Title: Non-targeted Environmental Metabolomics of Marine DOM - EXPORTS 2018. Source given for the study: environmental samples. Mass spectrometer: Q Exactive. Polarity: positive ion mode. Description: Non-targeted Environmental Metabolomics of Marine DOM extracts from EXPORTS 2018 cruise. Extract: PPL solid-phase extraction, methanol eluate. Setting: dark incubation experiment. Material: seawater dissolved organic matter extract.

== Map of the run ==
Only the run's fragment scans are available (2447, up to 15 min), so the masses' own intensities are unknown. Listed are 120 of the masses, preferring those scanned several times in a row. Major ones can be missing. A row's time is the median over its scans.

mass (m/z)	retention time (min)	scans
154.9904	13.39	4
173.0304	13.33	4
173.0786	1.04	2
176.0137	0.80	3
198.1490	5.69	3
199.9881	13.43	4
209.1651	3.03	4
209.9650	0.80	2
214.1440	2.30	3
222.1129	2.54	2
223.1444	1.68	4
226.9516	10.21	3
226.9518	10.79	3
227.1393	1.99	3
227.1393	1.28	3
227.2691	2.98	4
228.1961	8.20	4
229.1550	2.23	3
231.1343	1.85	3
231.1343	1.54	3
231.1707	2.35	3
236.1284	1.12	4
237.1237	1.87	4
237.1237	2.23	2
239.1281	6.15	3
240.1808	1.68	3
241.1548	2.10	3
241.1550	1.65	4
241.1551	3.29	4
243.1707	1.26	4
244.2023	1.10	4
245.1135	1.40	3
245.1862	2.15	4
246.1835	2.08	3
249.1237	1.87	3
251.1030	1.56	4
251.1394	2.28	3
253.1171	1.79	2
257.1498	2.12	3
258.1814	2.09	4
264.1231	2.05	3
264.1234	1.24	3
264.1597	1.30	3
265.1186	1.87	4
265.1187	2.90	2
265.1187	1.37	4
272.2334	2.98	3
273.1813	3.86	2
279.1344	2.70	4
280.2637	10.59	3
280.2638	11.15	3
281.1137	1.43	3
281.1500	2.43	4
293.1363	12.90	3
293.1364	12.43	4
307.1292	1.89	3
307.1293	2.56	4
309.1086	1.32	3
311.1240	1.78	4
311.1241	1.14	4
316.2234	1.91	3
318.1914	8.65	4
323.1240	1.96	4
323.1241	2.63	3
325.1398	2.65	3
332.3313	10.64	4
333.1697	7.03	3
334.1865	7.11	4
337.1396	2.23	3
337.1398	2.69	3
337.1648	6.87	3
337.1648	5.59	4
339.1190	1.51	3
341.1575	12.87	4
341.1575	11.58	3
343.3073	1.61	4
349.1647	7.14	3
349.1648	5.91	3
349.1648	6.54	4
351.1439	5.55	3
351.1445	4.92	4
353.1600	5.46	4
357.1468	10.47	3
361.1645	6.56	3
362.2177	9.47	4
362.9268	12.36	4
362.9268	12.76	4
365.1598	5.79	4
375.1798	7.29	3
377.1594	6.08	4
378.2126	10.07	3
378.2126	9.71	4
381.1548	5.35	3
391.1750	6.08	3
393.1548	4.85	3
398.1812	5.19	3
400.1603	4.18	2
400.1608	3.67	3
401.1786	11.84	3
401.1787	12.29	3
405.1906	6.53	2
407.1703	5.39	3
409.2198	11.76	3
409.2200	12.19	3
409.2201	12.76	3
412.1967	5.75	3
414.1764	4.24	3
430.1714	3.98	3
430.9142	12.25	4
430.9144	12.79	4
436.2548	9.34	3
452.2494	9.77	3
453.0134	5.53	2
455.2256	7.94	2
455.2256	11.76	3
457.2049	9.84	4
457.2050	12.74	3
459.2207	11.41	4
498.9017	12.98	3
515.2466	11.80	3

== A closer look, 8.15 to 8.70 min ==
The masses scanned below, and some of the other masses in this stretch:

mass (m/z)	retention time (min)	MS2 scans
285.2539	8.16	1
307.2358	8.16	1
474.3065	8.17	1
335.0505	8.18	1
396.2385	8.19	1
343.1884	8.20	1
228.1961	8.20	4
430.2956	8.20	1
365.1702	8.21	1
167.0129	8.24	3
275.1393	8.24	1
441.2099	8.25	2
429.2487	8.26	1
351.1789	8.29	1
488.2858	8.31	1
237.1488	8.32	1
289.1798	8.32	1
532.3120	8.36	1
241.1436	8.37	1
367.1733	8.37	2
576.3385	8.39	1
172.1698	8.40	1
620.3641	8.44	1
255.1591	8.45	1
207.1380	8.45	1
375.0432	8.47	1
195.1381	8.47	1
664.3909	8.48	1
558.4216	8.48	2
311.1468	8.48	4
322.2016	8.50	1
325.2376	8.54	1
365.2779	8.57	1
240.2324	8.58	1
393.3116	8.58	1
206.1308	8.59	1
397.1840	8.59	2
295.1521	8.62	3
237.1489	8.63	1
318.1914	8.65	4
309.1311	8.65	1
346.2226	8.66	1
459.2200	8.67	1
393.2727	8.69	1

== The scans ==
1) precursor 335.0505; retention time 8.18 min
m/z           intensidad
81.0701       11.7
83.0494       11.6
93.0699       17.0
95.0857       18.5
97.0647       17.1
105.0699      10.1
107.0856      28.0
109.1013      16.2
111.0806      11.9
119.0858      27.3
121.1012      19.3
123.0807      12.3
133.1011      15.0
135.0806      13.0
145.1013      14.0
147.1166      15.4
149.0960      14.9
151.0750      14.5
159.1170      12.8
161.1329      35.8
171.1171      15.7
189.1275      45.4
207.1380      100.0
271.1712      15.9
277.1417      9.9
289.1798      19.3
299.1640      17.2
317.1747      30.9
By mass alone: 133.1011 C10H13+, 121.1012 C9H13+, 119.0858 C9H11+, 111.0806 C7H11O+, 109.1013 C8H13+, 107.0856 C8H11+, 105.0699 C8H9+, 97.0647 C6H9O+, 95.0857 C7H11+, 93.0699 C7H9+, 83.0494 C5H7O+, 81.0701 C6H9+.

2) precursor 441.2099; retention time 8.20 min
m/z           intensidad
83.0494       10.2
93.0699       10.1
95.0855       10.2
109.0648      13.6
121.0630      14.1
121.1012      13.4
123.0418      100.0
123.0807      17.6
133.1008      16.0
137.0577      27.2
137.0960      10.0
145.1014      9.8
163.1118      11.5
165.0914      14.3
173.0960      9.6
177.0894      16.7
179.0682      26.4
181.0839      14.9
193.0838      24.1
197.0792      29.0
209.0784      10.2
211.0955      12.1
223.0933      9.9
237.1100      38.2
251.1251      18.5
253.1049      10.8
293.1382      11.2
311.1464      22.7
Ion C20H34NaO9+, likely [M+Na]+ of C20H34O9; structure open. Confidence 0.76.
Peaks:
m/z 311.1464 C14H24NaO6+
m/z 253.1049 C11H18NaO5+
m/z 251.1251 C12H20NaO4+
m/z 237.1100 C11H18NaO4+
m/z 209.0784 C9H14NaO4+
m/z 197.0792 C8H14NaO4+
m/z 193.0838 C9H14NaO3+
m/z 181.0839 C8H14NaO3+
m/z 179.0682 C8H12NaO3+
m/z 177.0894 C9H14NaO2+
m/z 173.0960 C12H13O+
m/z 165.0914 C10H13O2+
m/z 163.1118 C11H15O+
m/z 145.1014 C11H13+
m/z 137.0960 C9H13O+
m/z 137.0577 C6H10NaO2+
m/z 133.1008 C10H13+
m/z 123.0418 C5H8NaO2+
m/z 121.1012 C9H13+
m/z 121.0630 C6H10NaO+
m/z 109.0648 C7H9O+
m/z 95.0855 C7H11+
m/z 93.0699 C7H9+
m/z 83.0494 C5H7O+

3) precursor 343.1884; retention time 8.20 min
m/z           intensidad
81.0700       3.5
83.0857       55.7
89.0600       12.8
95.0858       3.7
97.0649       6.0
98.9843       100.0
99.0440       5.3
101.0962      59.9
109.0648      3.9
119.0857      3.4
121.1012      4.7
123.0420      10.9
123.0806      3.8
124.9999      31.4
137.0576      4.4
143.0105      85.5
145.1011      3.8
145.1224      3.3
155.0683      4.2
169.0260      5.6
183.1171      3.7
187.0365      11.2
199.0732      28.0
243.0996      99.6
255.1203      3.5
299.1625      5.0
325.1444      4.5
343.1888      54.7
Tentatively bis(2-butoxyethyl) 2-hydroxyethyl phosphate, CCCCOCCOP(=O)(OCCO)OCCOCCCC (C14H31O7P, [M+H]+). Confidence 0.62.
Candidates for C14H31O7P [M+H]+, with the chance of each:
bis(2-butoxyethyl) 2-hydroxyethyl phosphate, CCCCOCCOP(=O)(OCCO)OCCOCCCC: 0.62
CCCCOCCOCCOP(=O)(O)OCCOCCCC (in silico): 0.05
other: 0.33
Peaks:
m/z 343.1888 C14H32O7P+ (precursor)
m/z 299.1625 C12H28O6P+ loss of C2H4O
m/z 243.0996 C8H20O6P+
m/z 199.0732 C6H16O5P+
m/z 187.0365 C4H12O6P+
m/z 169.0260 C4H10O5P+
m/z 143.0105 C2H8O5P+
m/z 124.9999 C2H6O4P+
m/z 121.1012 C9H13+
m/z 101.0962 C6H13O+
m/z 99.0440 C5H7O2+
m/z 98.9843 H4O4P+
m/z 97.0649 C6H9O+
m/z 89.0600 C4H9O2+
m/z 83.0857 C6H11+

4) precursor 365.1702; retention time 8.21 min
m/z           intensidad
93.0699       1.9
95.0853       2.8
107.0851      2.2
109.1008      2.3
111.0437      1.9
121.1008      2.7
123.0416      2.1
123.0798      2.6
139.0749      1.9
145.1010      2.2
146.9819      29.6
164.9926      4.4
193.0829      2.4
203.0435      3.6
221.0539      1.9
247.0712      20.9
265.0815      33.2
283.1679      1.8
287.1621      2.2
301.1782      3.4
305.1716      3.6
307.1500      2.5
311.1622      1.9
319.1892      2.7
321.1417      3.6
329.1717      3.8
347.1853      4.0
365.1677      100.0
Comes out with scan 3, and together they fit one molecule, C14H31O7P, as [M+H]+ there and [M+Na]+ here. Going by this scan only: Ranked ion formulas (unconfirmed): C14H31NaO7P+, score 0.37. By mass alone: 145.1010 C11H13+, 121.1008 C9H13+, 109.1008 C8H13+, 107.0851 C8H11+, 95.0853 C7H11+, 93.0699 C7H9+.

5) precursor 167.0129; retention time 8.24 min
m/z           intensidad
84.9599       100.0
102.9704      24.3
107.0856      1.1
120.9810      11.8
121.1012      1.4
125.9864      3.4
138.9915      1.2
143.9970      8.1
Reads as inorganic or metal-containing ion. Confidence 0.80.

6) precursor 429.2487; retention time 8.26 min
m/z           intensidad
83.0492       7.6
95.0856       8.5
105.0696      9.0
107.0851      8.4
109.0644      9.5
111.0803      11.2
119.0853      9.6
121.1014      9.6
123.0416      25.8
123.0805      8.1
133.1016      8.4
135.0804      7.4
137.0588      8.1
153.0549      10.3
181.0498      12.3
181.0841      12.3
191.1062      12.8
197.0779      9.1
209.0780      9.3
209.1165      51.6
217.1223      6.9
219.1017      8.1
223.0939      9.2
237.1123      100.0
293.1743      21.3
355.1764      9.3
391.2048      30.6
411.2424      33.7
Ion C22H37O8+, likely [M+H]+ of C22H36O8; structure open. Confidence 0.87.
Peaks:
m/z 355.1764 C18H27O7+ loss of C4H10O
m/z 293.1743 C17H25O4+
m/z 237.1123 C13H17O4+
m/z 219.1017 C13H15O3+
m/z 217.1223 C14H17O2+
m/z 209.1165 C12H17O3+
m/z 191.1062 C12H15O2+
m/z 181.0498 C9H9O4+
m/z 153.0549 C8H9O3+
m/z 135.0804 C9H11O+
m/z 133.1016 C10H13+
m/z 121.1014 C9H13+
m/z 119.0853 C9H11+
m/z 111.0803 C7H11O+
m/z 109.0644 C7H9O+
m/z 107.0851 C8H11+
m/z 105.0696 C8H9+
m/z 95.0856 C7H11+
m/z 83.0492 C5H7O+

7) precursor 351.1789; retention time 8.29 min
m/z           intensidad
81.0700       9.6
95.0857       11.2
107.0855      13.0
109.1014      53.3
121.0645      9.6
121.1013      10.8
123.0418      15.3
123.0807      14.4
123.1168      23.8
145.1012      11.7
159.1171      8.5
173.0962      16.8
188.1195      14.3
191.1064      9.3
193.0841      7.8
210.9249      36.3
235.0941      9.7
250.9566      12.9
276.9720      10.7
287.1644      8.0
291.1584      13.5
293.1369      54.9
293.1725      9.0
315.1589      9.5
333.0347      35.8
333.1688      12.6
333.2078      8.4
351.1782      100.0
Tentative composition C17H28NaO6+. Confidence 0.70.
Peaks:
m/z 351.1782 C17H28NaO6+ (precursor)
m/z 333.1688 C17H26NaO5+ loss of H2O
m/z 293.1725 C15H26NaO4+ loss of C2H2O2
m/z 293.1369 C14H22NaO5+ loss of C3H6O
m/z 235.0941 C11H16NaO4+
m/z 193.0841 C9H14NaO3+
m/z 191.1064 C12H15O2+
m/z 188.1195 C13H16O+•
m/z 173.0962 C12H13O+
m/z 159.1171 C12H15+
m/z 145.1012 C11H13+
m/z 123.1168 C9H15+
m/z 123.0418 C5H8NaO2+
m/z 121.1013 C9H13+
m/z 121.0645 C8H9O+
m/z 109.1014 C8H13+
m/z 107.0855 C8H11+
m/z 95.0857 C7H11+
m/z 81.0700 C6H9+

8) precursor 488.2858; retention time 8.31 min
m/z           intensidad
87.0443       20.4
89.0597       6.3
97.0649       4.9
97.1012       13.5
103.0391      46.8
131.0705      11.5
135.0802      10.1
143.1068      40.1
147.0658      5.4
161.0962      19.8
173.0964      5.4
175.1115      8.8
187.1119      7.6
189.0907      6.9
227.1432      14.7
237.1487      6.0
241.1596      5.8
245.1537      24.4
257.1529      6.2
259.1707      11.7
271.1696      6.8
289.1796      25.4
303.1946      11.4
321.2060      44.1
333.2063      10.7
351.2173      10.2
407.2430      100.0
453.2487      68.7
Ion C24H42NO9+, likely [M+NH4]+ of C24H38O9; structure open. Confidence 0.84.
Peaks:
m/z 453.2487 C24H37O8+ loss of H2O + NH3
m/z 407.2430 C23H35O6+
m/z 351.2173 C20H31O5+
m/z 321.2060 C19H29O4+
m/z 245.1537 C16H21O2+
m/z 241.1596 C17H21O+
m/z 237.1487 C14H21O3+
m/z 227.1432 C16H19O+
m/z 189.0907 C12H13O2+
m/z 187.1119 C13H15O+
m/z 175.1115 C12H15O+
m/z 173.0964 C12H13O+
m/z 161.0962 C11H13O+
m/z 147.0658 C6H11O4+
m/z 143.1068 C8H15O2+
m/z 135.0802 C9H11O+
m/z 131.0705 C6H11O3+
m/z 103.0391 C4H7O3+
m/z 97.1012 C7H13+
m/z 97.0649 C6H9O+
m/z 89.0597 C4H9O2+
m/z 87.0443 C4H7O2+

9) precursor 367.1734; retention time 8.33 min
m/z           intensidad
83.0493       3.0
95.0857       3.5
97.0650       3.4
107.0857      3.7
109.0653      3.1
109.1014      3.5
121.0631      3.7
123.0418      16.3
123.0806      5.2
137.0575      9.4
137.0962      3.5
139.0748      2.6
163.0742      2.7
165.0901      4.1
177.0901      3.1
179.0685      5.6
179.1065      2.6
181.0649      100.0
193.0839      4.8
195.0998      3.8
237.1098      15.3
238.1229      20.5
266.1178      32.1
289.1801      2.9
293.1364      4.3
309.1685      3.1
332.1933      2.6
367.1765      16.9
Ion C17H28NaO7+, likely [M+Na]+ of C17H28O7; structure open. A better scan would help confirm this. Confidence 0.79.
Peaks:
m/z 367.1765 C17H28NaO7+ (precursor)
m/z 293.1364 C14H22NaO5+ loss of C3H6O2
m/z 237.1098 C11H18NaO4+
m/z 193.0839 C9H14NaO3+
m/z 181.0649 C13H9O+
m/z 179.0685 C8H12NaO3+
m/z 137.0575 C6H10NaO2+
m/z 123.0418 C5H8NaO2+

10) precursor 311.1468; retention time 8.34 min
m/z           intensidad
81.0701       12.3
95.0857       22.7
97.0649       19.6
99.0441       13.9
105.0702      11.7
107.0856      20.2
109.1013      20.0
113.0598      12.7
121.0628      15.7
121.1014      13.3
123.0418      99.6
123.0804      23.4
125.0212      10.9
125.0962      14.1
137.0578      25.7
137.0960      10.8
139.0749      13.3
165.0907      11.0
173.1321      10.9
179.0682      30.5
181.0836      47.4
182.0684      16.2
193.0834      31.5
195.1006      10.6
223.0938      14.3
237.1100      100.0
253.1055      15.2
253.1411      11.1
Ion C14H24NaO6+, likely [M+Na]+ of C14H24O6; structure open. Confidence 0.82.
Peaks:
m/z 253.1411 C12H22NaO4+ loss of C2H2O2
m/z 253.1055 C11H18NaO5+ loss of C3H6O
m/z 237.1100 C11H18NaO4+ loss of C3H6O2
m/z 223.0938 C10H16NaO4+ loss of C4H8O2
m/z 193.0834 C9H14NaO3+
m/z 181.0836 C8H14NaO3+
m/z 179.0682 C8H12NaO3+
m/z 173.1321 C13H17+
m/z 165.0907 C10H13O2+
m/z 139.0749 C8H11O2+
m/z 137.0960 C9H13O+
m/z 137.0578 C6H10NaO2+
m/z 125.0962 C8H13O+
m/z 125.0212 C4H6NaO3+
m/z 123.0418 C5H8NaO2+
m/z 121.1014 C9H13+
m/z 121.0628 C6H10NaO+
m/z 113.0598 C6H9O2+
m/z 109.1013 C8H13+
m/z 107.0856 C8H11+
m/z 105.0702 C8H9+
m/z 99.0441 C5H7O2+
m/z 97.0649 C6H9O+
m/z 95.0857 C7H11+
m/z 81.0701 C6H9+

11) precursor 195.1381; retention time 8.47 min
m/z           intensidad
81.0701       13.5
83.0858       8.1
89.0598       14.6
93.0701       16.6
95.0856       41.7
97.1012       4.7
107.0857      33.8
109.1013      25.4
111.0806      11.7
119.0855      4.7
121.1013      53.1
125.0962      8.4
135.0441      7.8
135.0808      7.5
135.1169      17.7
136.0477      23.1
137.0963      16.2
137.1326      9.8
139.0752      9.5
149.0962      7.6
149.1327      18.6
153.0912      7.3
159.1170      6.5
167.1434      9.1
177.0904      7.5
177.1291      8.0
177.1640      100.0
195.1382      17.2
Ion C12H19O2+, likely [M+H]+ of C12H18O2; structure open. Confidence 0.86.
Peaks:
m/z 195.1382 C12H19O2+ (precursor)
m/z 167.1434 C11H19O+ loss of CO
m/z 159.1170 C12H15+ loss of 2 H2O
m/z 153.0912 C9H13O2+ loss of C3H6
m/z 149.1327 C11H17+ loss of CH2O2
m/z 149.0962 C10H13O+ loss of C2H6O
m/z 139.0752 C8H11O2+ loss of C4H8
m/z 137.1326 C10H17+ loss of C2H2O2
m/z 137.0963 C9H13O+ loss of C3H6O
m/z 135.1169 C10H15+ loss of C2H4O2
m/z 135.0808 C9H11O+ loss of C3H8O
m/z 125.0962 C8H13O+ loss of C4H6O
m/z 121.1013 C9H13+ loss of C3H6O2
m/z 119.0855 C9H11+ loss of C3H8O2
m/z 111.0806 C7H11O+ loss of C5H8O
m/z 109.1013 C8H13+ loss of C4H6O2
m/z 107.0857 C8H11+ loss of C4H8O2
m/z 97.1012 C7H13+ loss of C5H6O2
m/z 95.0856 C7H11+
m/z 93.0701 C7H9+
m/z 83.0858 C6H11+
m/z 81.0701 C6H9+

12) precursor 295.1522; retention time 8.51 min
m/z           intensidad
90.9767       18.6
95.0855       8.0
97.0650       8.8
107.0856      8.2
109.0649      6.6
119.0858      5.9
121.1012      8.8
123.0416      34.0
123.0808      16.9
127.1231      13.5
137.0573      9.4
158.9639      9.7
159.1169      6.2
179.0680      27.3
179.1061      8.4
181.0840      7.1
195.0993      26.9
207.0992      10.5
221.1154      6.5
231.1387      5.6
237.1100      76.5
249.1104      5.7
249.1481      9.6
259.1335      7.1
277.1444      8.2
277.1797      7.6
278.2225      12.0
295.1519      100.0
Ranked ion formulas (unconfirmed): C12H19N6O3+, score 0.49. By mass alone: 159.1169 C12H15+, 127.1231 C7H15N2+, 121.1012 C9H13+, 119.0858 C9H11+, 109.0649 C7H9O+, 107.0856 C8H11+, 97.0650 C6H9O+, 95.0855 C7H11+.

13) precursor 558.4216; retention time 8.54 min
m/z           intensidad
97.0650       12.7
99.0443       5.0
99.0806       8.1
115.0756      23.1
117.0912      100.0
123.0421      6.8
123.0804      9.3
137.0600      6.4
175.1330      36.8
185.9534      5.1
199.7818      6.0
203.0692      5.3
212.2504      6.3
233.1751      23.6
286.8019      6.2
Tentatively PPG (9), CC(O)COC(C)COC(C)COC(C)COC(C)COC(C)COC(C)COC(C)COC(C)CO (C27H56O10, [M+NH4]+). Confidence 0.65. Class: Organooxygen compounds.
Candidates for C27H56O10 [M+NH4]+, with the chance of each:
PPG (9), CC(O)COC(C)COC(C)COC(C)COC(C)COC(C)COC(C)COC(C)COC(C)CO: 0.65
other: 0.35
Peaks:
m/z 233.1751 C12H25O4+
m/z 175.1330 C9H19O3+
m/z 137.0600 C8H9O2+
m/z 117.0912 C6H13O2+
m/z 115.0756 C6H11O2+
m/z 99.0806 C6H11O+
m/z 99.0443 C5H7O2+
m/z 97.0650 C6H9O+

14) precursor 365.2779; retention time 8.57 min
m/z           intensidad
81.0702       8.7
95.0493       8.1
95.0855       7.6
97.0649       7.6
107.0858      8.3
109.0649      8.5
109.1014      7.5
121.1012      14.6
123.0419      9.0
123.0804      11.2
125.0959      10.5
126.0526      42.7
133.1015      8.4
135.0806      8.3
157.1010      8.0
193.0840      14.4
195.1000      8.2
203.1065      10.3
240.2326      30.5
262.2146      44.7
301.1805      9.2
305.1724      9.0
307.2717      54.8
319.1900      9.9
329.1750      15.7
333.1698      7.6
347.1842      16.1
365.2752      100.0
By mass alone: 157.1010 C12H13+, 135.0806 C9H11O+, 133.1015 C10H13+, 125.0959 C8H13O+, 121.1012 C9H13+, 109.1014 C8H13+, 109.0649 C7H9O+, 107.0858 C8H11+, 97.0649 C6H9O+, 95.0855 C7H11+, 95.0493 C6H7O+, 81.0702 C6H9+.

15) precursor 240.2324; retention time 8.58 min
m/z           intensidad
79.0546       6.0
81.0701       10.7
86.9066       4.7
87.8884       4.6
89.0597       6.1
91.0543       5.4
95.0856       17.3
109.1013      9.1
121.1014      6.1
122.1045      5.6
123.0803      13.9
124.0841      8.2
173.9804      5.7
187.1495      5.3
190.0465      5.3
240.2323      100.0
Tentative composition C15H30NO+. Confidence 0.76.
Peaks:
m/z 240.2323 C15H30NO+ (precursor)
m/z 121.1014 C9H13+
m/z 109.1013 C8H13+
m/z 95.0856 C7H11+
m/z 91.0543 C7H7+
m/z 81.0701 C6H9+
m/z 79.0546 C6H7+

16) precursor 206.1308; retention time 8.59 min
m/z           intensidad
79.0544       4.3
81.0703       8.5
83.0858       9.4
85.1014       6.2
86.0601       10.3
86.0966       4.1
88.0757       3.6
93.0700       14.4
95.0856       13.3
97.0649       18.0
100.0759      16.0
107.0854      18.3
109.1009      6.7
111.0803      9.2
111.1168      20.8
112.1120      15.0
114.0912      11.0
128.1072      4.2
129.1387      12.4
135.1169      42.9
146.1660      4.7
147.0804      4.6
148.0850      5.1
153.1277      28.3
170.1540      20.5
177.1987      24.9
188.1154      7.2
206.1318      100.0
Tentative composition C10H21ClNO+. Confidence 0.80.
Peaks:
m/z 206.1318 C10H21ClNO+ (precursor)
m/z 170.1540 C10H20NO+ loss of HCl
m/z 128.1072 C7H14NO+ loss of C3H7Cl
m/z 114.0912 C6H12NO+ loss of C4H9Cl
m/z 112.1120 C7H14N+ loss of C3H7ClO
m/z 111.1168 C8H15+ loss of C2H6ClNO
m/z 111.0803 C7H11O+
m/z 109.1009 C8H13+
m/z 107.0854 C8H11+
m/z 100.0759 C5H10NO+
m/z 97.0649 C6H9O+
m/z 95.0856 C7H11+
m/z 93.0700 C7H9+
m/z 88.0757 C4H10NO+
m/z 86.0966 C5H12N+
m/z 86.0601 C4H8NO+
m/z 85.1014 C6H13+
m/z 83.0858 C6H11+
m/z 81.0703 C6H9+
m/z 79.0544 C6H7+

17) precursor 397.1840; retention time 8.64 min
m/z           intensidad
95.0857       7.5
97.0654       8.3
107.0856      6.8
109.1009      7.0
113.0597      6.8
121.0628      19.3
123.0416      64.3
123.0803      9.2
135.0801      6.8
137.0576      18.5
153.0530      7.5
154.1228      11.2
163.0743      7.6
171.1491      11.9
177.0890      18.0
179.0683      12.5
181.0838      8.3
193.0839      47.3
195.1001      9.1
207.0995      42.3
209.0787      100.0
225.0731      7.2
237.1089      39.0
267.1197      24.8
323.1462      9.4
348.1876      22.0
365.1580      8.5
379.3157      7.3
Ion C18H30NaO8+, likely [M+Na]+ of C18H30O8; structure open. A better scan would help confirm this. Confidence 0.83.
Peaks:
m/z 365.1580 C17H26NaO7+ loss of CH4O
m/z 323.1462 C15H24NaO6+ loss of C3H6O2
m/z 267.1197 C12H20NaO5+
m/z 225.0731 C9H14NaO5+
m/z 209.0787 C9H14NaO4+
m/z 207.0995 C10H16NaO3+
m/z 195.1001 C9H16NaO3+
m/z 193.0839 C9H14NaO3+
m/z 181.0838 C8H14NaO3+
m/z 179.0683 C8H12NaO3+
m/z 177.0890 C9H14NaO2+
m/z 153.0530 C6H10NaO3+
m/z 137.0576 C6H10NaO2+
m/z 135.0801 C9H11O+
m/z 123.0416 C5H8NaO2+
m/z 121.0628 C6H10NaO+
m/z 113.0597 C6H9O2+
m/z 109.1009 C8H13+
m/z 107.0856 C8H11+
m/z 97.0654 C6H9O+
m/z 95.0857 C7H11+

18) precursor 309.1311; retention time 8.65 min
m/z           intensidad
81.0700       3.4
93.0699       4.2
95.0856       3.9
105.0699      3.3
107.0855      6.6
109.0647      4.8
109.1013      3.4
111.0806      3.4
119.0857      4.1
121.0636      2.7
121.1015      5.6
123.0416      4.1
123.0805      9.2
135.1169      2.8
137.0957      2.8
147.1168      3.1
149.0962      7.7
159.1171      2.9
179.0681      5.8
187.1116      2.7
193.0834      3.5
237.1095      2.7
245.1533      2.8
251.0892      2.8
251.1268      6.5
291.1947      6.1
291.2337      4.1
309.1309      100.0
Ion C14H22NaO6+, likely [M+Na]+ of C14H22O6; structure open. Confidence 0.81.
Peaks:
m/z 309.1309 C14H22NaO6+ (precursor)
m/z 251.0892 C11H16NaO5+ loss of C3H6O
m/z 237.1095 C11H18NaO4+ loss of C3H4O2
m/z 193.0834 C9H14NaO3+
m/z 187.1116 C13H15O+
m/z 179.0681 C8H12NaO3+
m/z 159.1171 C12H15+
m/z 149.0962 C10H13O+
m/z 147.1168 C11H15+
m/z 137.0957 C9H13O+
m/z 135.1169 C10H15+
m/z 123.0416 C5H8NaO2+
m/z 121.1015 C9H13+
m/z 119.0857 C9H11+
m/z 111.0806 C7H11O+
m/z 109.1013 C8H13+
m/z 109.0647 C7H9O+
m/z 107.0855 C8H11+
m/z 105.0699 C8H9+
m/z 95.0856 C7H11+
m/z 93.0699 C7H9+
m/z 81.0700 C6H9+

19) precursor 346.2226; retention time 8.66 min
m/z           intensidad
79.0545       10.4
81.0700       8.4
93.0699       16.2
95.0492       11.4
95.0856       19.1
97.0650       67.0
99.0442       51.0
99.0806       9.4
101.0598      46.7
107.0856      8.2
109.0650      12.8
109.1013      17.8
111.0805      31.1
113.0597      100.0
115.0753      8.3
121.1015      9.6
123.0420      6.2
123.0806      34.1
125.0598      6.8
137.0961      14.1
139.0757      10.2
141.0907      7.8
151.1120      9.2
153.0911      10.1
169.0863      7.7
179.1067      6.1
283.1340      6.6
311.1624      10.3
Ion C17H32NO6+, likely [M+NH4]+ of C17H28O6; structure open. Confidence 0.88.
Peaks:
m/z 179.1067 C11H15O2+
m/z 169.0863 C9H13O3+
m/z 153.0911 C9H13O2+
m/z 151.1120 C10H15O+
m/z 141.0907 C8H13O2+
m/z 139.0757 C8H11O2+
m/z 137.0961 C9H13O+
m/z 125.0598 C7H9O2+
m/z 121.1015 C9H13+
m/z 115.0753 C6H11O2+
m/z 113.0597 C6H9O2+
m/z 111.0805 C7H11O+
m/z 109.1013 C8H13+
m/z 109.0650 C7H9O+
m/z 107.0856 C8H11+
m/z 101.0598 C5H9O2+
m/z 99.0806 C6H11O+
m/z 99.0442 C5H7O2+
m/z 97.0650 C6H9O+
m/z 95.0856 C7H11+
m/z 95.0492 C6H7O+
m/z 93.0699 C7H9+
m/z 81.0700 C6H9+
m/z 79.0545 C6H7+

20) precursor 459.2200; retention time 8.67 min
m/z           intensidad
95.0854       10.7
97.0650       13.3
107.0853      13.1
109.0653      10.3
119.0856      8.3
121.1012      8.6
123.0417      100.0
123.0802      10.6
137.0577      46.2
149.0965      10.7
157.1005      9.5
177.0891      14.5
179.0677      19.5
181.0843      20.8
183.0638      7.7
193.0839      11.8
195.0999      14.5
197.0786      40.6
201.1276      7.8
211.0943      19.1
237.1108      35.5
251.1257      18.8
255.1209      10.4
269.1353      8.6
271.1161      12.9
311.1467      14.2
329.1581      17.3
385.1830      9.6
Probably not a sample metabolite as such: magnesium adduct ion, MgC16H38N3O8Cl+. Confidence 0.57.

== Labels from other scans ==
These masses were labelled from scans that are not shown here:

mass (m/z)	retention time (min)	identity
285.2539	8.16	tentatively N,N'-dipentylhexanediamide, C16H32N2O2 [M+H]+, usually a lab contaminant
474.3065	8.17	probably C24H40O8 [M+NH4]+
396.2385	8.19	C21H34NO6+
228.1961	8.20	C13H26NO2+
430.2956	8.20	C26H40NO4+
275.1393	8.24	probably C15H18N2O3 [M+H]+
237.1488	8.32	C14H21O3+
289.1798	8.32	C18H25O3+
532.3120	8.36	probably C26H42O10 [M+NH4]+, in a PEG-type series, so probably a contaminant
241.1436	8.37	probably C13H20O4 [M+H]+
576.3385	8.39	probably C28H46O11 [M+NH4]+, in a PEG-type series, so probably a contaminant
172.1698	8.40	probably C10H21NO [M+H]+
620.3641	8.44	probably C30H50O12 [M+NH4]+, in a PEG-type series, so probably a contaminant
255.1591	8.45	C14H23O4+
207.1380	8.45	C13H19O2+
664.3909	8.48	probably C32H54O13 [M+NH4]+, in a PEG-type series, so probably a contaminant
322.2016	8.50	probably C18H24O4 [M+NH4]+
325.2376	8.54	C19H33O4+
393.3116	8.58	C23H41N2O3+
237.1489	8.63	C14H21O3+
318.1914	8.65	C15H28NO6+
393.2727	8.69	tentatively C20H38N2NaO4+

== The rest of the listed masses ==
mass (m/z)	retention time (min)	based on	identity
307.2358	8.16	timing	probably [M+Na]+ of the molecule that gives 285.2539 (tentatively N,N'-dipentylhexanediamide), usually a lab contaminant
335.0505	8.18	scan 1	no label
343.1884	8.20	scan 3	tentatively bis(2-butoxyethyl) 2-hydroxyethyl phosphate, C14H31O7P [M+H]+, usually a lab contaminant
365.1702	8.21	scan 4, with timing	probably [M+Na]+ of the molecule that gives 343.1884 (tentatively bis(2-butoxyethyl) 2-hydroxyethyl phosphate), usually a lab contaminant
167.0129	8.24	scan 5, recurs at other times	probably an inorganic or metal-containing ion (perhaps background, or a peak's tail)
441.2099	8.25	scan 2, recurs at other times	probably C20H34O9 [M+Na]+ (perhaps background, or a peak's tail)
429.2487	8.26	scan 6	probably C22H36O8 [M+H]+
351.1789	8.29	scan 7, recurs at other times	tentatively C17H28NaO6+ (perhaps background, or a peak's tail)
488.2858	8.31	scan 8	probably C24H38O9 [M+NH4]+, in a PEG-type series, so probably a contaminant
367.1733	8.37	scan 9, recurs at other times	probably C17H28O7 [M+Na]+ (perhaps background, or a peak's tail)
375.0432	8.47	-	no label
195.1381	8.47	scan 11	probably C12H18O2 [M+H]+
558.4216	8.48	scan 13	tentatively PPG (9), C27H56O10 [M+NH4]+, usually a lab contaminant
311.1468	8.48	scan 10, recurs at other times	probably C14H24O6 [M+Na]+ (perhaps background, or a peak's tail)
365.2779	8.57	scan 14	no label
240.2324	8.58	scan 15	tentatively C15H30NO+
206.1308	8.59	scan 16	tentatively C10H21ClNO+
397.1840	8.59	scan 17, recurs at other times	probably C18H30O8 [M+Na]+ (perhaps background, or a peak's tail)
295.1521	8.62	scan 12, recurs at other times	no label (perhaps background, or a peak's tail)
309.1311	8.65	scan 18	probably C14H22O6 [M+Na]+
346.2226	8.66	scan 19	probably C17H28O6 [M+NH4]+
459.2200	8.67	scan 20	probably a magnesium adduct ion

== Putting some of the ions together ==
- At 8.16 min, 2 masses probably come from one molecule, tentatively N,N'-dipentylhexanediamide (C16H32N2O2), usually a lab contaminant: 285.2539 [M+H]+ and 307.2358 [M+Na]+.
- At 8.20 min, 2 masses probably come from one molecule, tentatively bis(2-butoxyethyl) 2-hydroxyethyl phosphate (C14H31O7P), usually a lab contaminant: 343.1884 [M+H]+ and 365.1702 [M+Na]+.